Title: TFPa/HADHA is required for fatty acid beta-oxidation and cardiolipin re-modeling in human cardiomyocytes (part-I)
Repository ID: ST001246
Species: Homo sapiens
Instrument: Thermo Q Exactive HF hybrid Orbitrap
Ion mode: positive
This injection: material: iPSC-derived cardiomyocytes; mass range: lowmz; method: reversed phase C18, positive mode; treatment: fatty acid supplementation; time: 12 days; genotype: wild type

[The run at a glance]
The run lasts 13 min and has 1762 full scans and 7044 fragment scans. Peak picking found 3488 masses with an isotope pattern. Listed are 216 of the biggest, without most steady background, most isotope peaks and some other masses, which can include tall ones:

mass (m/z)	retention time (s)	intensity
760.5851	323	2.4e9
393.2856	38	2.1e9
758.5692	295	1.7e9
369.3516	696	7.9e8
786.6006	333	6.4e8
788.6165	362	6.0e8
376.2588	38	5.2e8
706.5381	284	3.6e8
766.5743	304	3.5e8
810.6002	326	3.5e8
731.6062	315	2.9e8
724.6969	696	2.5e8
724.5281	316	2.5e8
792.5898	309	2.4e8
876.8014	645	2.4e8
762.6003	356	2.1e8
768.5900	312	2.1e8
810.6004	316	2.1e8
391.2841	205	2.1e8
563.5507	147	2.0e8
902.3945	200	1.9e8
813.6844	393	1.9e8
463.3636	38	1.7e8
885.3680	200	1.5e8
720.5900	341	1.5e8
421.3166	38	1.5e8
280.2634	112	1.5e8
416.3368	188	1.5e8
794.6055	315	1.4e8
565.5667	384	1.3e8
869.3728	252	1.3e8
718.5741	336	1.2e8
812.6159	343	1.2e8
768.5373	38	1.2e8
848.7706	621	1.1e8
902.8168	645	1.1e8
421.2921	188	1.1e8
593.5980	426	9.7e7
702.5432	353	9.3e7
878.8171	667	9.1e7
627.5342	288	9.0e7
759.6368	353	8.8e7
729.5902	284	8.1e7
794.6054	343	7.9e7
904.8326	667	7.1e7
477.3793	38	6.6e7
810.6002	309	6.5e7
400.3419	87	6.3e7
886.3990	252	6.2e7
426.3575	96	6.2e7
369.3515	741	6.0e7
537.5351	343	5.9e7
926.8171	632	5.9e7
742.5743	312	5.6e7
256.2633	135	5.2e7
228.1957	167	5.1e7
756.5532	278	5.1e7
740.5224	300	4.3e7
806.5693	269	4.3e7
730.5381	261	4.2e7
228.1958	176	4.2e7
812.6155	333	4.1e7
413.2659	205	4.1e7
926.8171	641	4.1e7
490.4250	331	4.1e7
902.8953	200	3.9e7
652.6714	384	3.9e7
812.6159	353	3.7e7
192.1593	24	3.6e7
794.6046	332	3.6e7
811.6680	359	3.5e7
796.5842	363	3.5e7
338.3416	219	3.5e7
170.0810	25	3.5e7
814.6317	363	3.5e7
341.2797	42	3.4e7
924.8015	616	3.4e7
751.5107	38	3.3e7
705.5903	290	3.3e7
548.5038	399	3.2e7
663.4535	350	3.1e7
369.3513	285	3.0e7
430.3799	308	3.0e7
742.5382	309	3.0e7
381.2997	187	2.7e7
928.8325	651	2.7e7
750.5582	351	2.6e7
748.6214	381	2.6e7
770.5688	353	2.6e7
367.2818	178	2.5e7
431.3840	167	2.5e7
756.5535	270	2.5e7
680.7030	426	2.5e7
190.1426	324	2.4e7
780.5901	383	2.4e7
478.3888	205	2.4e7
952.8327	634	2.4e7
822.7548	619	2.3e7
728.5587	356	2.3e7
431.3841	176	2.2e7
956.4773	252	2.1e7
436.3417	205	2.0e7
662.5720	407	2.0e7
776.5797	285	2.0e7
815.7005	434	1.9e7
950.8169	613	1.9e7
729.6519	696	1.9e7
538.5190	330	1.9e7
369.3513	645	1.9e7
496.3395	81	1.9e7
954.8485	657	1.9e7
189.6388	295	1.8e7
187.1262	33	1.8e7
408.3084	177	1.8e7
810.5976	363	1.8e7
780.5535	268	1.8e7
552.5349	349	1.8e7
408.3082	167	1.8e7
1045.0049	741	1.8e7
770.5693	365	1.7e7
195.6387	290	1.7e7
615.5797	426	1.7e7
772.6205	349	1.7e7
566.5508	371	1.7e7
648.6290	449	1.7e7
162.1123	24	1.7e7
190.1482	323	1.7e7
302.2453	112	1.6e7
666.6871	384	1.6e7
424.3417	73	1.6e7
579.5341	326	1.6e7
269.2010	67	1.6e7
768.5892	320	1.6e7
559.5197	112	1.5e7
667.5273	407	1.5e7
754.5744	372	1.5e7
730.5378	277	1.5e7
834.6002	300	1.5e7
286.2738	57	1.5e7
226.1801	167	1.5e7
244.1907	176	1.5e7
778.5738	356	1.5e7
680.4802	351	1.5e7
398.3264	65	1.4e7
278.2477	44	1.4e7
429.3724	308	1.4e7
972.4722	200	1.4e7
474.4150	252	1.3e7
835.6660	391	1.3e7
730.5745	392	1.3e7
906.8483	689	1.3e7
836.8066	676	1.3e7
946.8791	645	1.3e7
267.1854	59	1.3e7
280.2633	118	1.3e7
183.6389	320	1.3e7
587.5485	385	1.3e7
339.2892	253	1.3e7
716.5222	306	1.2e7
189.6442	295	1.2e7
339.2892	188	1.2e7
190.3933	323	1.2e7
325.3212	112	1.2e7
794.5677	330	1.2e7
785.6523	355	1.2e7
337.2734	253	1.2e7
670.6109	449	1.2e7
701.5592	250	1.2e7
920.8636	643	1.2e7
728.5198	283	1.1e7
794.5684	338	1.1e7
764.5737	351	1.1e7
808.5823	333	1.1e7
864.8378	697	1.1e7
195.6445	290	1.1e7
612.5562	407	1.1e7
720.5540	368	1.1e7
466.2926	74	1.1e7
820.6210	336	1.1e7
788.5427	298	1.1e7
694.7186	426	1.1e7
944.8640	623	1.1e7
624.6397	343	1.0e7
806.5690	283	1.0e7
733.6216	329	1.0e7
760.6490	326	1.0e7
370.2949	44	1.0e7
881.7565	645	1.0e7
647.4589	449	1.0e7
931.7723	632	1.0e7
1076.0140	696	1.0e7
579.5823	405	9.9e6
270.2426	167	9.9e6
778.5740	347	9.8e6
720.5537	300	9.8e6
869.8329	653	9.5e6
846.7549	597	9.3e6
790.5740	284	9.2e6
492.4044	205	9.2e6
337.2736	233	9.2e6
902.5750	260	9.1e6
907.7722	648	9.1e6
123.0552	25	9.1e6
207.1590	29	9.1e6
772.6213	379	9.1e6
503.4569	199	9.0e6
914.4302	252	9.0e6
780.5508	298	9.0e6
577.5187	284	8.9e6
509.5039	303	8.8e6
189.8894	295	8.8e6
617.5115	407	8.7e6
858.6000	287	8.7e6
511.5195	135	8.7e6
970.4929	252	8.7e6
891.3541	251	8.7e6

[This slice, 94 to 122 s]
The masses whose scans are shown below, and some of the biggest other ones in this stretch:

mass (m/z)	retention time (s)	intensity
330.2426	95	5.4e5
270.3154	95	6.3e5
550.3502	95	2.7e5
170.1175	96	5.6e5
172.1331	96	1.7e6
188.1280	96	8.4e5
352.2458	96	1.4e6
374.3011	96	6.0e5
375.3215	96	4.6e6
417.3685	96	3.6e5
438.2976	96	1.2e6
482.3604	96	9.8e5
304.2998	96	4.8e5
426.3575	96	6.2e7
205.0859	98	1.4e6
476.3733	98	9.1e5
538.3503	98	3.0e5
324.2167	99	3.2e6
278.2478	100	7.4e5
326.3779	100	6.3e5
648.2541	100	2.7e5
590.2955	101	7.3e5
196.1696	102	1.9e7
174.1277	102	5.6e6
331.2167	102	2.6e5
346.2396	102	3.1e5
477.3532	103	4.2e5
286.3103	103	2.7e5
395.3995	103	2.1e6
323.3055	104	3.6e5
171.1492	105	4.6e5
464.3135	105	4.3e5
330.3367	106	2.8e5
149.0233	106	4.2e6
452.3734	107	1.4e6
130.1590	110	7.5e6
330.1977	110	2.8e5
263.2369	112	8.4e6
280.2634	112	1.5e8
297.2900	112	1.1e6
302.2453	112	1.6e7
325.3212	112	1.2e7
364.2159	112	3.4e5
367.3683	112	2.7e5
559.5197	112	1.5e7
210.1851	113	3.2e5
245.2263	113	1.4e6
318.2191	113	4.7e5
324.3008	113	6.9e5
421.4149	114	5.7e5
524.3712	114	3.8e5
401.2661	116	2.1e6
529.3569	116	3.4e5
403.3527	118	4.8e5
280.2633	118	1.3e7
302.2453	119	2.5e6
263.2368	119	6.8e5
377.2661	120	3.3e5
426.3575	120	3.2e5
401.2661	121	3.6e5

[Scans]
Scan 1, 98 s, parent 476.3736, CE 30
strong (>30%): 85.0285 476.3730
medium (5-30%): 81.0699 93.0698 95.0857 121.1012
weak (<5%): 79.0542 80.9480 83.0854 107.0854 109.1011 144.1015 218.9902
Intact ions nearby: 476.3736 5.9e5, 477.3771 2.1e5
The ion is C29H50NO4+.
Peak assignments:
476.3730 precursor
121.1012 C9H13+
109.1011 C8H13+
107.0854 C8H11+
95.0857 C7H11+
93.0698 C7H9+
85.0285 C4H5O2+
81.0699 C6H9+
79.0542 C6H7+

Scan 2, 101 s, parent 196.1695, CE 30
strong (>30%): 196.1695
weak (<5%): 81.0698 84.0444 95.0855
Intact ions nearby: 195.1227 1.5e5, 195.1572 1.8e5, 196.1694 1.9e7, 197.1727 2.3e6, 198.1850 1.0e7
The ion is C12H22NO+.
Peak assignments:
196.1695 precursor
95.0855 C7H11+
84.0444 C4H6NO+
81.0698 C6H9+

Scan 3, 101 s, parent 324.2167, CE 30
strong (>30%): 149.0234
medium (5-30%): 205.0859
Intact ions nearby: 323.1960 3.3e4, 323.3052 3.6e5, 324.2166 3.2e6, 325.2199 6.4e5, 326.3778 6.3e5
The ion is C18H30NO4+.
Ranked candidates for C18H26O4 [M+NH4]+:
11% Dipentyl phthalate, CCCCCOC(=O)c1ccccc1C(=O)OCCCCC
89% not listed
Peak assignments:
149.0234 C8H5O3+

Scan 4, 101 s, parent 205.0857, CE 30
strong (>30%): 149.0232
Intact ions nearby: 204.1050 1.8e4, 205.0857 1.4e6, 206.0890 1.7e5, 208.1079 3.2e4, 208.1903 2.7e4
The ion is C12H13O3+.
Peak assignments:
149.0232 C8H5O3+ (loss of C4H8)

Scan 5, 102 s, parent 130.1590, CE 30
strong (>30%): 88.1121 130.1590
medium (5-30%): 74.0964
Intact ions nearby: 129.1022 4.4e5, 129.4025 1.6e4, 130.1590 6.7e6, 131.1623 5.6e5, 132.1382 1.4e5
The ion is C8H20N+. Likely class: Organonitrogen compounds.
Peak assignments:
130.1590 precursor
88.1121 C5H14N+ (loss of C3H6)
74.0964 C4H12N+ (loss of C4H8)

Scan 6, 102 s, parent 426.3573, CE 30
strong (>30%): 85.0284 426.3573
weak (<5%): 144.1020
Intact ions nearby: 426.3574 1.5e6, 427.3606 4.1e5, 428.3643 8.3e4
CAR 18:1, C25H47NO4, [M+H]+; acylcarnitine by its class-specific fragments.
Peak assignments:
426.3573 precursor
144.1020 C7H14NO2+
85.0284 C4H5O2+

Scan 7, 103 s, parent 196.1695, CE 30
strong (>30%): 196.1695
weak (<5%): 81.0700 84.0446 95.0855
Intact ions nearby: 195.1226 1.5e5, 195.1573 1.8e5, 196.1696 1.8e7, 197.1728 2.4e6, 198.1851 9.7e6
The ion is C12H22NO+.
Peak assignments:
196.1695 precursor
95.0855 C7H11+
84.0446 C4H6NO+
81.0700 C6H9+

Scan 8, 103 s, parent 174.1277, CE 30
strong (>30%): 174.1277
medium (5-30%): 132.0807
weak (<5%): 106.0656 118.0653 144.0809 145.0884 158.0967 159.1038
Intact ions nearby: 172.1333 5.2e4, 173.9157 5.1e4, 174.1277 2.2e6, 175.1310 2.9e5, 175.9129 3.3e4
[M+H]+, C12H15N, C1=C(C)c2ccccc2NC1(C)C, 2,2,4-Trimethyl-1,2-dihydroquinoline [level 2] A positional isomer or stereoisomer could give the same spectrum.
Peak assignments:
174.1277 precursor
159.1038 C11H13N+•
158.0967 C11H12N+ (loss of CH4)
145.0884 C10H11N+•
144.0809 C10H10N+ (loss of C2H6)
132.0807 C9H10N+ (loss of C3H6)
118.0653 C8H8N+ (loss of C4H8)

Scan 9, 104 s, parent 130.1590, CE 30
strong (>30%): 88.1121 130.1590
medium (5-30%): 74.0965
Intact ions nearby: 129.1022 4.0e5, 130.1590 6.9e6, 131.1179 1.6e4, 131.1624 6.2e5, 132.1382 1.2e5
The ion is C8H20N+. Likely class: Organonitrogen compounds.
Peak assignments:
130.1590 precursor
88.1121 C5H14N+ (loss of C3H6)
74.0965 C4H12N+ (loss of C4H8)

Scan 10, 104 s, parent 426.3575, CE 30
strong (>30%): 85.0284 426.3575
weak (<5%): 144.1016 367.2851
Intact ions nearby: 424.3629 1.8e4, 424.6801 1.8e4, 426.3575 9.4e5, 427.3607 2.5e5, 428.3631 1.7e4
The ion is C25H48NO4+. Likely class: Fatty Acyls.
Peak assignments:
426.3575 precursor
367.2851 C22H39O4+ (loss of C3H9N)
144.1016 C7H14NO2+
85.0284 C4H5O2+

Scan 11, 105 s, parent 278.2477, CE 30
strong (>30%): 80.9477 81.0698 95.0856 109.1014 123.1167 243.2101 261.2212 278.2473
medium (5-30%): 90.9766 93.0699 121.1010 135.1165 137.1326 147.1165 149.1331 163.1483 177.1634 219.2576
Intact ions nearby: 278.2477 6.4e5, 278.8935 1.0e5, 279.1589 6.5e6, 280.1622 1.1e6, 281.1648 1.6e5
The ion is C18H32NO+.
Peak assignments:
278.2473 precursor
261.2212 C18H29O+ (loss of NH3)
243.2101 C18H27+ (loss of H2O + NH3)
177.1634 C13H21+
163.1483 C12H19+
149.1331 C11H17+
147.1165 C11H15+
137.1326 C10H17+
135.1165 C10H15+
123.1167 C9H15+
121.1010 C9H13+
109.1014 C8H13+
95.0856 C7H11+
93.0699 C7H9+
81.0698 C6H9+

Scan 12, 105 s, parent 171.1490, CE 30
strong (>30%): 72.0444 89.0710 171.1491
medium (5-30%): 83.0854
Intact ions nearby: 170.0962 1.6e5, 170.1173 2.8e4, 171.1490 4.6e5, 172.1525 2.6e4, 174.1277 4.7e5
Ion C9H19N2O+, likely [M+H]+ of C9H18N2O; structure open.
Ranked candidates for C9H18N2O [M+H]+:
23% 3-Cyclohexyl-1,1-dimethylurea, CN(C)C(=O)NC1CCCCC1
77% not listed
Peak assignments:
171.1491 precursor
89.0710 C3H9N2O+ (loss of C6H10)
83.0854 C6H11+ (loss of C3H8N2O)
72.0444 C3H6NO+ (loss of C6H13N)

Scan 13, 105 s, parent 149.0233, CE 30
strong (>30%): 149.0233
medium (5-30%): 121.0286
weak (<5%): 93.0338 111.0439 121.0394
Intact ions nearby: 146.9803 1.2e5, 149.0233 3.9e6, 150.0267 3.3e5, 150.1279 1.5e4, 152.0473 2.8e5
The ion is C8H5O3+.
Peak assignments:
149.0233 precursor
121.0286 C7H5O2+ (loss of CO)
93.0338 C6H5O+ (loss of C2O2)

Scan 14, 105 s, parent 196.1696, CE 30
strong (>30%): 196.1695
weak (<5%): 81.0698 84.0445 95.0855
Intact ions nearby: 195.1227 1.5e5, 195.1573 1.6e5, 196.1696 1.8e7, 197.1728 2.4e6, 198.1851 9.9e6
The ion is C12H22NO+.
Peak assignments:
196.1695 precursor
95.0855 C7H11+
84.0445 C4H6NO+
81.0698 C6H9+

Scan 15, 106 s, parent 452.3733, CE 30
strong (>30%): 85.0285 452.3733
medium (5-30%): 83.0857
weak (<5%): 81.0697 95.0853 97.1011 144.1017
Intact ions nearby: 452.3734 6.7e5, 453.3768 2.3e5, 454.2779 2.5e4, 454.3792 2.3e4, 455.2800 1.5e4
The ion is C27H50NO4+.
Peak assignments:
452.3733 precursor
144.1017 C7H14NO2+
97.1011 C7H13+
85.0285 C4H5O2+
83.0857 C6H11+

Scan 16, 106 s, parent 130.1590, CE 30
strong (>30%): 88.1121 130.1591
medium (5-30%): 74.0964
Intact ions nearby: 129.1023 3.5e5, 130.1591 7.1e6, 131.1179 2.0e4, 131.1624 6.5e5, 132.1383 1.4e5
The ion is C8H20N+. Likely class: Organonitrogen compounds.
Peak assignments:
130.1591 precursor
88.1121 C5H14N+ (loss of C3H6)
74.0964 C4H12N+ (loss of C4H8)

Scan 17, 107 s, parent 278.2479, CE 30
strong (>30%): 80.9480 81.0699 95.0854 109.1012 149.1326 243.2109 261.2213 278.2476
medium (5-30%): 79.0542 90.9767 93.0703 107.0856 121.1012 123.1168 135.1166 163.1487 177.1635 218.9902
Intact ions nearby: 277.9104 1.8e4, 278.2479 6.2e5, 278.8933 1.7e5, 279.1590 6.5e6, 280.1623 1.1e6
The ion is C18H32NO+.
Peak assignments:
278.2476 precursor
261.2213 C18H29O+ (loss of NH3)
243.2109 C18H27+ (loss of H2O + NH3)
177.1635 C13H21+
163.1487 C12H19+
149.1326 C11H17+
135.1166 C10H15+
123.1168 C9H15+
121.1012 C9H13+
109.1012 C8H13+
107.0856 C8H11+
95.0854 C7H11+
93.0703 C7H9+
81.0699 C6H9+
79.0542 C6H7+

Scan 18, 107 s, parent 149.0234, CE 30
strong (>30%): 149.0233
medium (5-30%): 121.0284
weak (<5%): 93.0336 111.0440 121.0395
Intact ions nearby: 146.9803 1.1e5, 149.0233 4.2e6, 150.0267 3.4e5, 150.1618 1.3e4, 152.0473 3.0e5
The ion is C8H5O3+.
Peak assignments:
149.0233 precursor
121.0284 C7H5O2+ (loss of CO)
93.0336 C6H5O+ (loss of C2O2)

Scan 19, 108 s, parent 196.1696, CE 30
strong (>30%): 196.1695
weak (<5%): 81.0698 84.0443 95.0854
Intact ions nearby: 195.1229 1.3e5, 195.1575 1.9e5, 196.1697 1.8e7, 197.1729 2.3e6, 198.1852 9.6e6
The ion is C12H22NO+.
Peak assignments:
196.1695 precursor
95.0854 C7H11+
84.0443 C4H6NO+
81.0698 C6H9+

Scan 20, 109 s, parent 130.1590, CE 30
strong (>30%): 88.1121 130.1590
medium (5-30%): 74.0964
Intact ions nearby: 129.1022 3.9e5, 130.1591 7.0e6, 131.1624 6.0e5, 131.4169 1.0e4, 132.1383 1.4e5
The ion is C8H20N+.
Peak assignments:
130.1590 precursor
88.1121 C5H14N+ (loss of C3H6)
74.0964 C4H12N+ (loss of C4H8)

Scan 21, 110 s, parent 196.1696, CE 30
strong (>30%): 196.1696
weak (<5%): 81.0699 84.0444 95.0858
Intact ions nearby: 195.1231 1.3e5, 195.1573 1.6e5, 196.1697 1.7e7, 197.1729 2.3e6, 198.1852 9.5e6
The ion is C12H22NO+.
Peak assignments:
196.1696 precursor
95.0858 C7H11+
84.0444 C4H6NO+
81.0699 C6H9+

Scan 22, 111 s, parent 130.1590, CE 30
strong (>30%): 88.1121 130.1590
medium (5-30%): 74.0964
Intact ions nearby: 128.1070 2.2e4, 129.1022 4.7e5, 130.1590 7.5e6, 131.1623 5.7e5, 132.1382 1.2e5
The ion is C8H20N+.
Peak assignments:
130.1590 precursor
88.1121 C5H14N+ (loss of C3H6)
74.0964 C4H12N+ (loss of C4H8)

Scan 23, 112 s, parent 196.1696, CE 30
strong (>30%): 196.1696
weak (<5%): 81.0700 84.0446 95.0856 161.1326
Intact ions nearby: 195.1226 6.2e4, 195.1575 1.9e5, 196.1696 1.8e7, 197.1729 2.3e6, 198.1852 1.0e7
The ion is C12H22NO+.
Peak assignments:
196.1696 precursor
161.1326 C12H17+ (loss of H2O + NH3)
95.0856 C7H11+
84.0446 C4H6NO+
81.0700 C6H9+

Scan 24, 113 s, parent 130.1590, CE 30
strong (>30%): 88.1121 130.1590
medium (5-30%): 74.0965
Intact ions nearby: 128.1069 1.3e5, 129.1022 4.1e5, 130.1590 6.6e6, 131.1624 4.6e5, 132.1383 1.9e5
The ion is C8H20N+.
Peak assignments:
130.1590 precursor
88.1121 C5H14N+ (loss of C3H6)
74.0965 C4H12N+ (loss of C4H8)

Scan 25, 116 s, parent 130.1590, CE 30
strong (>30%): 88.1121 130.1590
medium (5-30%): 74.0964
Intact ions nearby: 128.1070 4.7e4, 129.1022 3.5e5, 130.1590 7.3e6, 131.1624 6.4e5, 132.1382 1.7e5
The ion is C8H20N+.
Peak assignments:
130.1590 precursor
88.1121 C5H14N+ (loss of C3H6)
74.0964 C4H12N+ (loss of C4H8)

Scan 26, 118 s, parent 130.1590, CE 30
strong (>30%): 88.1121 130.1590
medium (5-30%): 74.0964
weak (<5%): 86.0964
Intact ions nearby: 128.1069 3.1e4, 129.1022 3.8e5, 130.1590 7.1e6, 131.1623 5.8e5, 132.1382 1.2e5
The ion is C8H20N+. Likely class: Organonitrogen compounds.
Peak assignments:
130.1590 precursor
88.1121 C5H14N+ (loss of C3H6)
74.0964 C4H12N+ (loss of C4H8)

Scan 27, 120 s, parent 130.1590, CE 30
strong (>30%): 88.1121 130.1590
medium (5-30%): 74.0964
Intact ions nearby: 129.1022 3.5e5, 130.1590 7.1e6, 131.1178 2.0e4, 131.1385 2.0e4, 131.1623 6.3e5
The ion is C8H20N+. Likely class: Organonitrogen compounds.
Peak assignments:
130.1590 precursor
88.1121 C5H14N+ (loss of C3H6)
74.0964 C4H12N+ (loss of C4H8)

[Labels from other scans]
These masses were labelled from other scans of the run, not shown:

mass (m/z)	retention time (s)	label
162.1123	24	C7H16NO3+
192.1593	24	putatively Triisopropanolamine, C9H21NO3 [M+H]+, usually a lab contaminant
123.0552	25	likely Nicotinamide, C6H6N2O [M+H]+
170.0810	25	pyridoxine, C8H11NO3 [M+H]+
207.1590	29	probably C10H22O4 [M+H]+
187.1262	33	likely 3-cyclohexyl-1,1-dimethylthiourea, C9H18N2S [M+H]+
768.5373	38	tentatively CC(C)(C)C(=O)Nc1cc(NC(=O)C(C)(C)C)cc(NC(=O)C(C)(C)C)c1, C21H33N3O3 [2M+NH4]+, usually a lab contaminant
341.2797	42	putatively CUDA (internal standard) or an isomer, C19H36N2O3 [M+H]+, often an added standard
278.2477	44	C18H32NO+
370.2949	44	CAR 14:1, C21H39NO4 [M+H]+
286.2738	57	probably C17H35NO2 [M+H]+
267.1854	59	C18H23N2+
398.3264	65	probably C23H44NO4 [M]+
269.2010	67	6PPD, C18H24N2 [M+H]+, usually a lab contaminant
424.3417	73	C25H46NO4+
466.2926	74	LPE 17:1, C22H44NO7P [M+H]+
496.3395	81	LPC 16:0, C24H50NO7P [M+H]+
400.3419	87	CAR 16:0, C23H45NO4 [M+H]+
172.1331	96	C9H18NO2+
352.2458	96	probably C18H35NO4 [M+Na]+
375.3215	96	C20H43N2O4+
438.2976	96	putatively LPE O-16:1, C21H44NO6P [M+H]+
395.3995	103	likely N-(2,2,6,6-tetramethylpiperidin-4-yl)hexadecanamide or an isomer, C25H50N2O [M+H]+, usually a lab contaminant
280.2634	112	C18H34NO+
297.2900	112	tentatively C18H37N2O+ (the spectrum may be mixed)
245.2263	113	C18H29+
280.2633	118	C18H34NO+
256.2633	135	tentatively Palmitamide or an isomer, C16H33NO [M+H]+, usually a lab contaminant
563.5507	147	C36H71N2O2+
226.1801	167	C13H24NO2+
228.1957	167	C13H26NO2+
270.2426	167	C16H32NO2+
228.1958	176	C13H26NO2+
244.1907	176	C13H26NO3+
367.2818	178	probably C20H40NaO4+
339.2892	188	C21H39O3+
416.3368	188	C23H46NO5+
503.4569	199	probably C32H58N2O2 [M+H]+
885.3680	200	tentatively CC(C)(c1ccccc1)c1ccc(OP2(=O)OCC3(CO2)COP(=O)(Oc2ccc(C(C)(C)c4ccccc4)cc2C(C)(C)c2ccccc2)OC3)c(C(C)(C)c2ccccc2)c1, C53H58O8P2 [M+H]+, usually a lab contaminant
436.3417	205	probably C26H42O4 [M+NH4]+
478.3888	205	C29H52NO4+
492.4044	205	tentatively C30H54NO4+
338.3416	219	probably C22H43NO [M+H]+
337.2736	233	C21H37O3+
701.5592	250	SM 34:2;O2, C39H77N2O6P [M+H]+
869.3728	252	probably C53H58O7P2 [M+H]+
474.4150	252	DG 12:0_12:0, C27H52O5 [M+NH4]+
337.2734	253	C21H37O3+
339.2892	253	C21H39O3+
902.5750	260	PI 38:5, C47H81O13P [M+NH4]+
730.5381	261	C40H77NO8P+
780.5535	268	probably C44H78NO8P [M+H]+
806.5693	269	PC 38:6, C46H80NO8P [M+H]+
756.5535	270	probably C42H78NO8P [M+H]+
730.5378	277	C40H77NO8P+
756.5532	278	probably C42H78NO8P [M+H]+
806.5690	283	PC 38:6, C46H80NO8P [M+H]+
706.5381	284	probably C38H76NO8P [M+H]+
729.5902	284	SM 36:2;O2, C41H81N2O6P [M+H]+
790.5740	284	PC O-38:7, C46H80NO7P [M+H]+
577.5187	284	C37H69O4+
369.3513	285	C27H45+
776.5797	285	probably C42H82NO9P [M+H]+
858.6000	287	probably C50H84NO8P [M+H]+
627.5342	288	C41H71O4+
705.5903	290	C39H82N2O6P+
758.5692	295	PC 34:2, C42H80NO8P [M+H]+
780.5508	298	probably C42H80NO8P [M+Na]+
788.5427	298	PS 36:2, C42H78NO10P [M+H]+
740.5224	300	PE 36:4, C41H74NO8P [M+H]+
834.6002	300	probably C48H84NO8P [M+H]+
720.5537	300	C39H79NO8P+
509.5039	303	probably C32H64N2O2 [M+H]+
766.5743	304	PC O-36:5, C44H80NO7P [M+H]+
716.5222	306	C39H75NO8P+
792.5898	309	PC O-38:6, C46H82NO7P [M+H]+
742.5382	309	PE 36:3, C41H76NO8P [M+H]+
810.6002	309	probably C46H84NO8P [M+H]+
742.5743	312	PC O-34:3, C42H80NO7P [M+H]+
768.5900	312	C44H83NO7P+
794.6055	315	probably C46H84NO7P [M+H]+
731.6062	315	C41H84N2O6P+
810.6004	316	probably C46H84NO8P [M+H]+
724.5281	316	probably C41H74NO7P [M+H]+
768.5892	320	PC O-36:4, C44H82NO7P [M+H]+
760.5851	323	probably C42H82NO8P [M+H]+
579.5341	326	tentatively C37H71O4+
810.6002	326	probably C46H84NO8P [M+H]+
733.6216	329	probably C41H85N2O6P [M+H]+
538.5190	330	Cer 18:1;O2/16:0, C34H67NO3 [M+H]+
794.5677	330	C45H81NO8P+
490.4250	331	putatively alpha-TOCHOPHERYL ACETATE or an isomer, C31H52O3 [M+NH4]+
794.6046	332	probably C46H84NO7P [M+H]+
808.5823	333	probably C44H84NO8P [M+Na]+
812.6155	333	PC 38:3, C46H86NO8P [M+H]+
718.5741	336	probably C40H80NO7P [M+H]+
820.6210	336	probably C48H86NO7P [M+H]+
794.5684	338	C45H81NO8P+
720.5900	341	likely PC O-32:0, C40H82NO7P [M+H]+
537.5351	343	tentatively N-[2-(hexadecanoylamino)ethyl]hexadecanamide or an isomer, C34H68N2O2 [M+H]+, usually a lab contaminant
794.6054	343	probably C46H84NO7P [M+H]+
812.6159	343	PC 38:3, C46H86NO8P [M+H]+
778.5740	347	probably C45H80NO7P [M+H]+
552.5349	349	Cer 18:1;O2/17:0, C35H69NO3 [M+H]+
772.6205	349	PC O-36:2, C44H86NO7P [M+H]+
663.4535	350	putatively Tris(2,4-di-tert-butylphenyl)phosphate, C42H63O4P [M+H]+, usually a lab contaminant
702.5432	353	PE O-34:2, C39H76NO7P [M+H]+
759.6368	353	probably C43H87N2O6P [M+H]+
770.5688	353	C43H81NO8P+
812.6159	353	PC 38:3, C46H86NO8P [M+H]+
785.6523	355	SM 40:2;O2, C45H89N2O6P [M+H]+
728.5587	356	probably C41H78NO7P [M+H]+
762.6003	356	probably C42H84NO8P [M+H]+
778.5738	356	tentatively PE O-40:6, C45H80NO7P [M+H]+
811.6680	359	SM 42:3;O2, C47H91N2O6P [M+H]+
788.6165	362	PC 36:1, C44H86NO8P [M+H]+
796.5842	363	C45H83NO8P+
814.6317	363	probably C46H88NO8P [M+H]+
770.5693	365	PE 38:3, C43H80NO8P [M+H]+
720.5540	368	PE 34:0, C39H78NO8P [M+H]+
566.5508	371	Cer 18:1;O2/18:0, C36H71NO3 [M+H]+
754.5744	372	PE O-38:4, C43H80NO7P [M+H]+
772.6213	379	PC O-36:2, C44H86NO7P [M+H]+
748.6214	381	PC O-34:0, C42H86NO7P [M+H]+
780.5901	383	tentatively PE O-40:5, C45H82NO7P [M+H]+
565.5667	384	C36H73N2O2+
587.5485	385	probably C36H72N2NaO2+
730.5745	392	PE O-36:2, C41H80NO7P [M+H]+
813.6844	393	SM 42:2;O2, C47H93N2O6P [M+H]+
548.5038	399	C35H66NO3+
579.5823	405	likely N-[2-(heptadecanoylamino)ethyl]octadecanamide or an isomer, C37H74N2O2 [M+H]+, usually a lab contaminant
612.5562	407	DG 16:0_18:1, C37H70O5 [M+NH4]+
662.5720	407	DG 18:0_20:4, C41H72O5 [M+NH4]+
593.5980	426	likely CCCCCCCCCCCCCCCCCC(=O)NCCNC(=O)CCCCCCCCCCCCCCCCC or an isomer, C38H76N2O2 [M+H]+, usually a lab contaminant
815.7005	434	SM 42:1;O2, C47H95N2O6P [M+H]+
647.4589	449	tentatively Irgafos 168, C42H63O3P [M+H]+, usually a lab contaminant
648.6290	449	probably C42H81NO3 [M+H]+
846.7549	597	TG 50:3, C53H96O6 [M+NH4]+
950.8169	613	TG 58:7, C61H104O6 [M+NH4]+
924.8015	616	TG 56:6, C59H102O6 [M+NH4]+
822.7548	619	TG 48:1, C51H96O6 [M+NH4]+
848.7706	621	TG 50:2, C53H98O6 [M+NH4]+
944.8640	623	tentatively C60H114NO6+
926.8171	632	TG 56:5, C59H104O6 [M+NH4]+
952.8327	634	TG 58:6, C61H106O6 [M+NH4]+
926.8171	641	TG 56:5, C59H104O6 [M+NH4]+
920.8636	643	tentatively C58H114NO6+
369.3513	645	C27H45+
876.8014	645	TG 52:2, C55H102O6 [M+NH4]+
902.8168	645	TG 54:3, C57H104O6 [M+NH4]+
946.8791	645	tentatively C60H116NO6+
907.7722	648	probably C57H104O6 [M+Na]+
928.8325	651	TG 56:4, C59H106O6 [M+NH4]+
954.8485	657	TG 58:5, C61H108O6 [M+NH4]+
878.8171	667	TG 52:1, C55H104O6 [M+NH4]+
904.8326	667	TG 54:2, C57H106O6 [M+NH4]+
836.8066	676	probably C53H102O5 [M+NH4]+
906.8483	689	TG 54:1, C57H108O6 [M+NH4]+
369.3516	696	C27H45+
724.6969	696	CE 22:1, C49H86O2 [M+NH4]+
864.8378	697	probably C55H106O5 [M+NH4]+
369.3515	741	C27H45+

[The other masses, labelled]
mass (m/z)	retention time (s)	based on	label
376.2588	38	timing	probably [M+H]+ of the molecule that gives 768.5373 (C21H33N3O3), usually a lab contaminant
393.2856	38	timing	probably [M+NH4]+ of the molecule that gives 768.5373 (C21H33N3O3), usually a lab contaminant
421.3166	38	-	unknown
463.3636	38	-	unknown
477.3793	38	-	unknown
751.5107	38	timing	probably [2M+H]+ of the molecule that gives 768.5373 (C21H33N3O3), usually a lab contaminant
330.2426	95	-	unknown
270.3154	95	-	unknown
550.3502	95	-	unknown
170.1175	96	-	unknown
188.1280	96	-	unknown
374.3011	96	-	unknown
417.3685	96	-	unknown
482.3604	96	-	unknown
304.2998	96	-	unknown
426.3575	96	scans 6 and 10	CAR 18:1, C25H47NO4 [M+H]+
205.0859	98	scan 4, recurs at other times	C12H13O3+ (perhaps background, or a peak's tail)
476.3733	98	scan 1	C29H50NO4+
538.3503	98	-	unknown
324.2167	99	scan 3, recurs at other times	C18H30NO4+ (perhaps background, or a peak's tail)
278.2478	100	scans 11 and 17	C18H32NO+
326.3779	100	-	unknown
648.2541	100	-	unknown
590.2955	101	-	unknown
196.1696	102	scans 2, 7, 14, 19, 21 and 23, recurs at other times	C12H22NO+ (perhaps background, or a peak's tail)
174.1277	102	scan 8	putatively 2,2,4-Trimethyl-1,2-dihydroquinoline, C12H15N [M+H]+, usually a lab contaminant
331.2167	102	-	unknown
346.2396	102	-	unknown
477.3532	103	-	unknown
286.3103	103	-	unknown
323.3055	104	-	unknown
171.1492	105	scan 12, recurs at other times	probably C9H18N2O [M+H]+ (perhaps background, or a peak's tail)
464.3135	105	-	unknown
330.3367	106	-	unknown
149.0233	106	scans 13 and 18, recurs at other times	C8H5O3+ (perhaps background, or a peak's tail)
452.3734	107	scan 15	C27H50NO4+
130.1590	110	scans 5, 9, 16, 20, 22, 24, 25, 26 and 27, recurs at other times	C8H20N+ (perhaps background, or a peak's tail)
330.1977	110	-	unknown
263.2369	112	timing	probably [M+H-NH3]+ of the molecule that gives 280.2634 (C18H33NO)
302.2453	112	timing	probably [M+Na]+ of the molecule that gives 280.2634 (C18H33NO)
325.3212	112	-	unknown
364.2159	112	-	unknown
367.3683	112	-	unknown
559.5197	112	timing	probably [2M+H]+ of the molecule that gives 280.2634 (C18H33NO)
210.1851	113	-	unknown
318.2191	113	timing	probably [M+K]+ of the molecule that gives 280.2634 (C18H33NO)
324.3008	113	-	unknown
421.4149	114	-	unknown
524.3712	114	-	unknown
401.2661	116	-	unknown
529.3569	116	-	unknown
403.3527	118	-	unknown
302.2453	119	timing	probably [M+Na]+ of the molecule that gives 280.2633 (C18H33NO)
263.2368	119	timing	probably [M+H-NH3]+ of the molecule that gives 280.2633 (C18H33NO)
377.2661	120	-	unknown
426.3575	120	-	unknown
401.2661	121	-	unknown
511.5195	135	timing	probably [2M+H]+ of the molecule that gives 256.2633 (tentatively Palmitamide or an isomer), usually a lab contaminant
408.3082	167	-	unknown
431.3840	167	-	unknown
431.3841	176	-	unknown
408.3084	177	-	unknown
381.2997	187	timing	probably [M+H-H2O]+ of the molecule that gives 416.3368 (C23H42O5)
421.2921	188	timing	probably [M+Na]+ of the molecule that gives 416.3368 (C23H42O5)
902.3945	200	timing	probably [M+NH4]+ of the molecule that gives 885.3680 (C53H58O8P2), usually a lab contaminant
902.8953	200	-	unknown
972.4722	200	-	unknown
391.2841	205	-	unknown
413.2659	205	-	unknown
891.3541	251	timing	probably [M+Na]+ of the molecule that gives 869.3728 (C53H58O7P2)
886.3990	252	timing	probably [M+NH4]+ of the molecule that gives 869.3728 (C53H58O7P2)
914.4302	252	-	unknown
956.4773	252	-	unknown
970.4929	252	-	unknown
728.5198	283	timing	probably [M+Na]+ of the molecule that gives 706.5381 (C38H76NO8P)
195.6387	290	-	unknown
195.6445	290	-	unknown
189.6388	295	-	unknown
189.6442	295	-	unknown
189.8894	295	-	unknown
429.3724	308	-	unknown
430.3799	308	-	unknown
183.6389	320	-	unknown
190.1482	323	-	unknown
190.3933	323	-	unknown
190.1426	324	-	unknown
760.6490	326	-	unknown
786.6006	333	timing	probably [M+H]+ of the molecule that gives 808.5823 (C44H84NO8P)
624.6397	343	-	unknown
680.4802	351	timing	probably [M+NH4]+ of the molecule that gives 663.4535 (putatively Tris(2,4-di-tert-butylphenyl)phosphate), usually a lab contaminant
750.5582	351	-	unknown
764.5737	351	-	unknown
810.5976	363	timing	probably [M+Na]+ of the molecule that gives 788.6165 (PC 36:1)
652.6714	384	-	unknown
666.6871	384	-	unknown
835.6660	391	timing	probably [M+Na]+ of the molecule that gives 813.6844 (SM 42:2;O2)
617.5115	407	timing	probably [M+Na]+ of the molecule that gives 612.5562 (DG 16:0_18:1)
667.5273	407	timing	probably [M+Na]+ of the molecule that gives 662.5720 (DG 18:0_20:4)
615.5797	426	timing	probably [M+Na]+ of the molecule that gives 593.5980 (C38H76N2O2), usually a lab contaminant
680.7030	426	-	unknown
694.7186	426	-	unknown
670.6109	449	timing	probably [M+Na]+ of the molecule that gives 648.6290 (C42H81NO3)
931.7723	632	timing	probably [M+Na]+ of the molecule that gives 926.8171 (TG 56:5)
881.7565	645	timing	probably [M+Na]+ of the molecule that gives 876.8014 (TG 52:2)
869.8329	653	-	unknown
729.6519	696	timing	probably [M+Na]+ of the molecule that gives 724.6969 (CE 22:1)
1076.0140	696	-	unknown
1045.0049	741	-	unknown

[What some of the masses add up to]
- At 38 s, 4 masses probably come from one molecule, tentatively CC(C)(C)C(=O)Nc1cc(NC(=O)C(C)(C)C)cc(NC(=O)C(C)(C)C)c1 (C21H33N3O3), usually a lab contaminant: 768.5373 [2M+NH4]+, 376.2588 [M+H]+, 393.2856 [M+NH4]+ and 751.5107 [2M+H]+.
- At 112 s, 5 masses probably come from one molecule, C18H33NO: 280.2634 [M+H]+, 302.2453 [M+Na]+, 318.2191 [M+K]+, 559.5197 [2M+H]+ and 263.2369 [M+H-NH3]+.
- At 118 s, 3 masses probably come from one molecule, C18H33NO: 280.2633 [M+H]+, 302.2453 [M+Na]+ and 263.2368 [M+H-NH3]+.
- At 135 s, 2 masses probably come from one molecule, tentatively Palmitamide or an isomer (C16H33NO), usually a lab contaminant: 256.2633 [M+H]+ and 511.5195 [2M+H]+.
- At 188 s, 3 masses probably come from one molecule, C23H42O5: 416.3368 [M+NH4]+, 421.2921 [M+Na]+ and 381.2997 [M+H-H2O]+.
- At 200 s, 2 masses probably come from one molecule, tentatively CC(C)(c1ccccc1)c1ccc(OP2(=O)OCC3(CO2)COP(=O)(Oc2ccc(C(C)(C)c4ccccc4)cc2C(C)(C)c2ccccc2)OC3)c(C(C)(C)c2ccccc2)c1 (C53H58O8P2), usually a lab contaminant: 885.3680 [M+H]+ and 902.3945 [M+NH4]+.
- At 252 s, 3 masses probably come from one molecule, C53H58O7P2: 869.3728 [M+H]+, 891.3541 [M+Na]+ and 886.3990 [M+NH4]+.
- At 284 s, 2 masses probably come from one molecule, C38H76NO8P: 706.5381 [M+H]+ and 728.5198 [M+Na]+.
- At 333 s, 2 masses probably come from one molecule, C44H84NO8P: 808.5823 [M+Na]+ and 786.6006 [M+H]+.
- At 350 s, 2 masses probably come from one molecule, putatively Tris(2,4-di-tert-butylphenyl)phosphate (C42H63O4P), usually a lab contaminant: 663.4535 [M+H]+ and 680.4802 [M+NH4]+.
- At 362 s, 2 masses probably come from one molecule, PC 36:1 (C44H86NO8P): 788.6165 [M+H]+ and 810.5976 [M+Na]+.
- At 393 s, 2 masses probably come from one molecule, SM 42:2;O2 (C47H93N2O6P): 813.6844 [M+H]+ and 835.6660 [M+Na]+.
- At 407 s, 2 masses probably come from one molecule, DG 18:0_20:4 (C41H72O5): 662.5720 [M+NH4]+ and 667.5273 [M+Na]+.
- At 407 s, 2 masses probably come from one molecule, DG 16:0_18:1 (C37H70O5): 612.5562 [M+NH4]+ and 617.5115 [M+Na]+.
- At 426 s, 2 masses probably come from one molecule, likely CCCCCCCCCCCCCCCCCC(=O)NCCNC(=O)CCCCCCCCCCCCCCCCC or an isomer (C38H76N2O2), usually a lab contaminant: 593.5980 [M+H]+ and 615.5797 [M+Na]+.
- At 449 s, 2 masses probably come from one molecule, C42H81NO3: 648.6290 [M+H]+ and 670.6109 [M+Na]+.
- At 632 s, 2 masses probably come from one molecule, TG 56:5 (C59H104O6): 926.8171 [M+NH4]+ and 931.7723 [M+Na]+.
- At 645 s, 2 masses probably come from one molecule, TG 52:2 (C55H102O6): 876.8014 [M+NH4]+ and 881.7565 [M+Na]+.
- At 696 s, 2 masses probably come from one molecule, CE 22:1 (C49H86O2): 724.6969 [M+NH4]+ and 729.6519 [M+Na]+.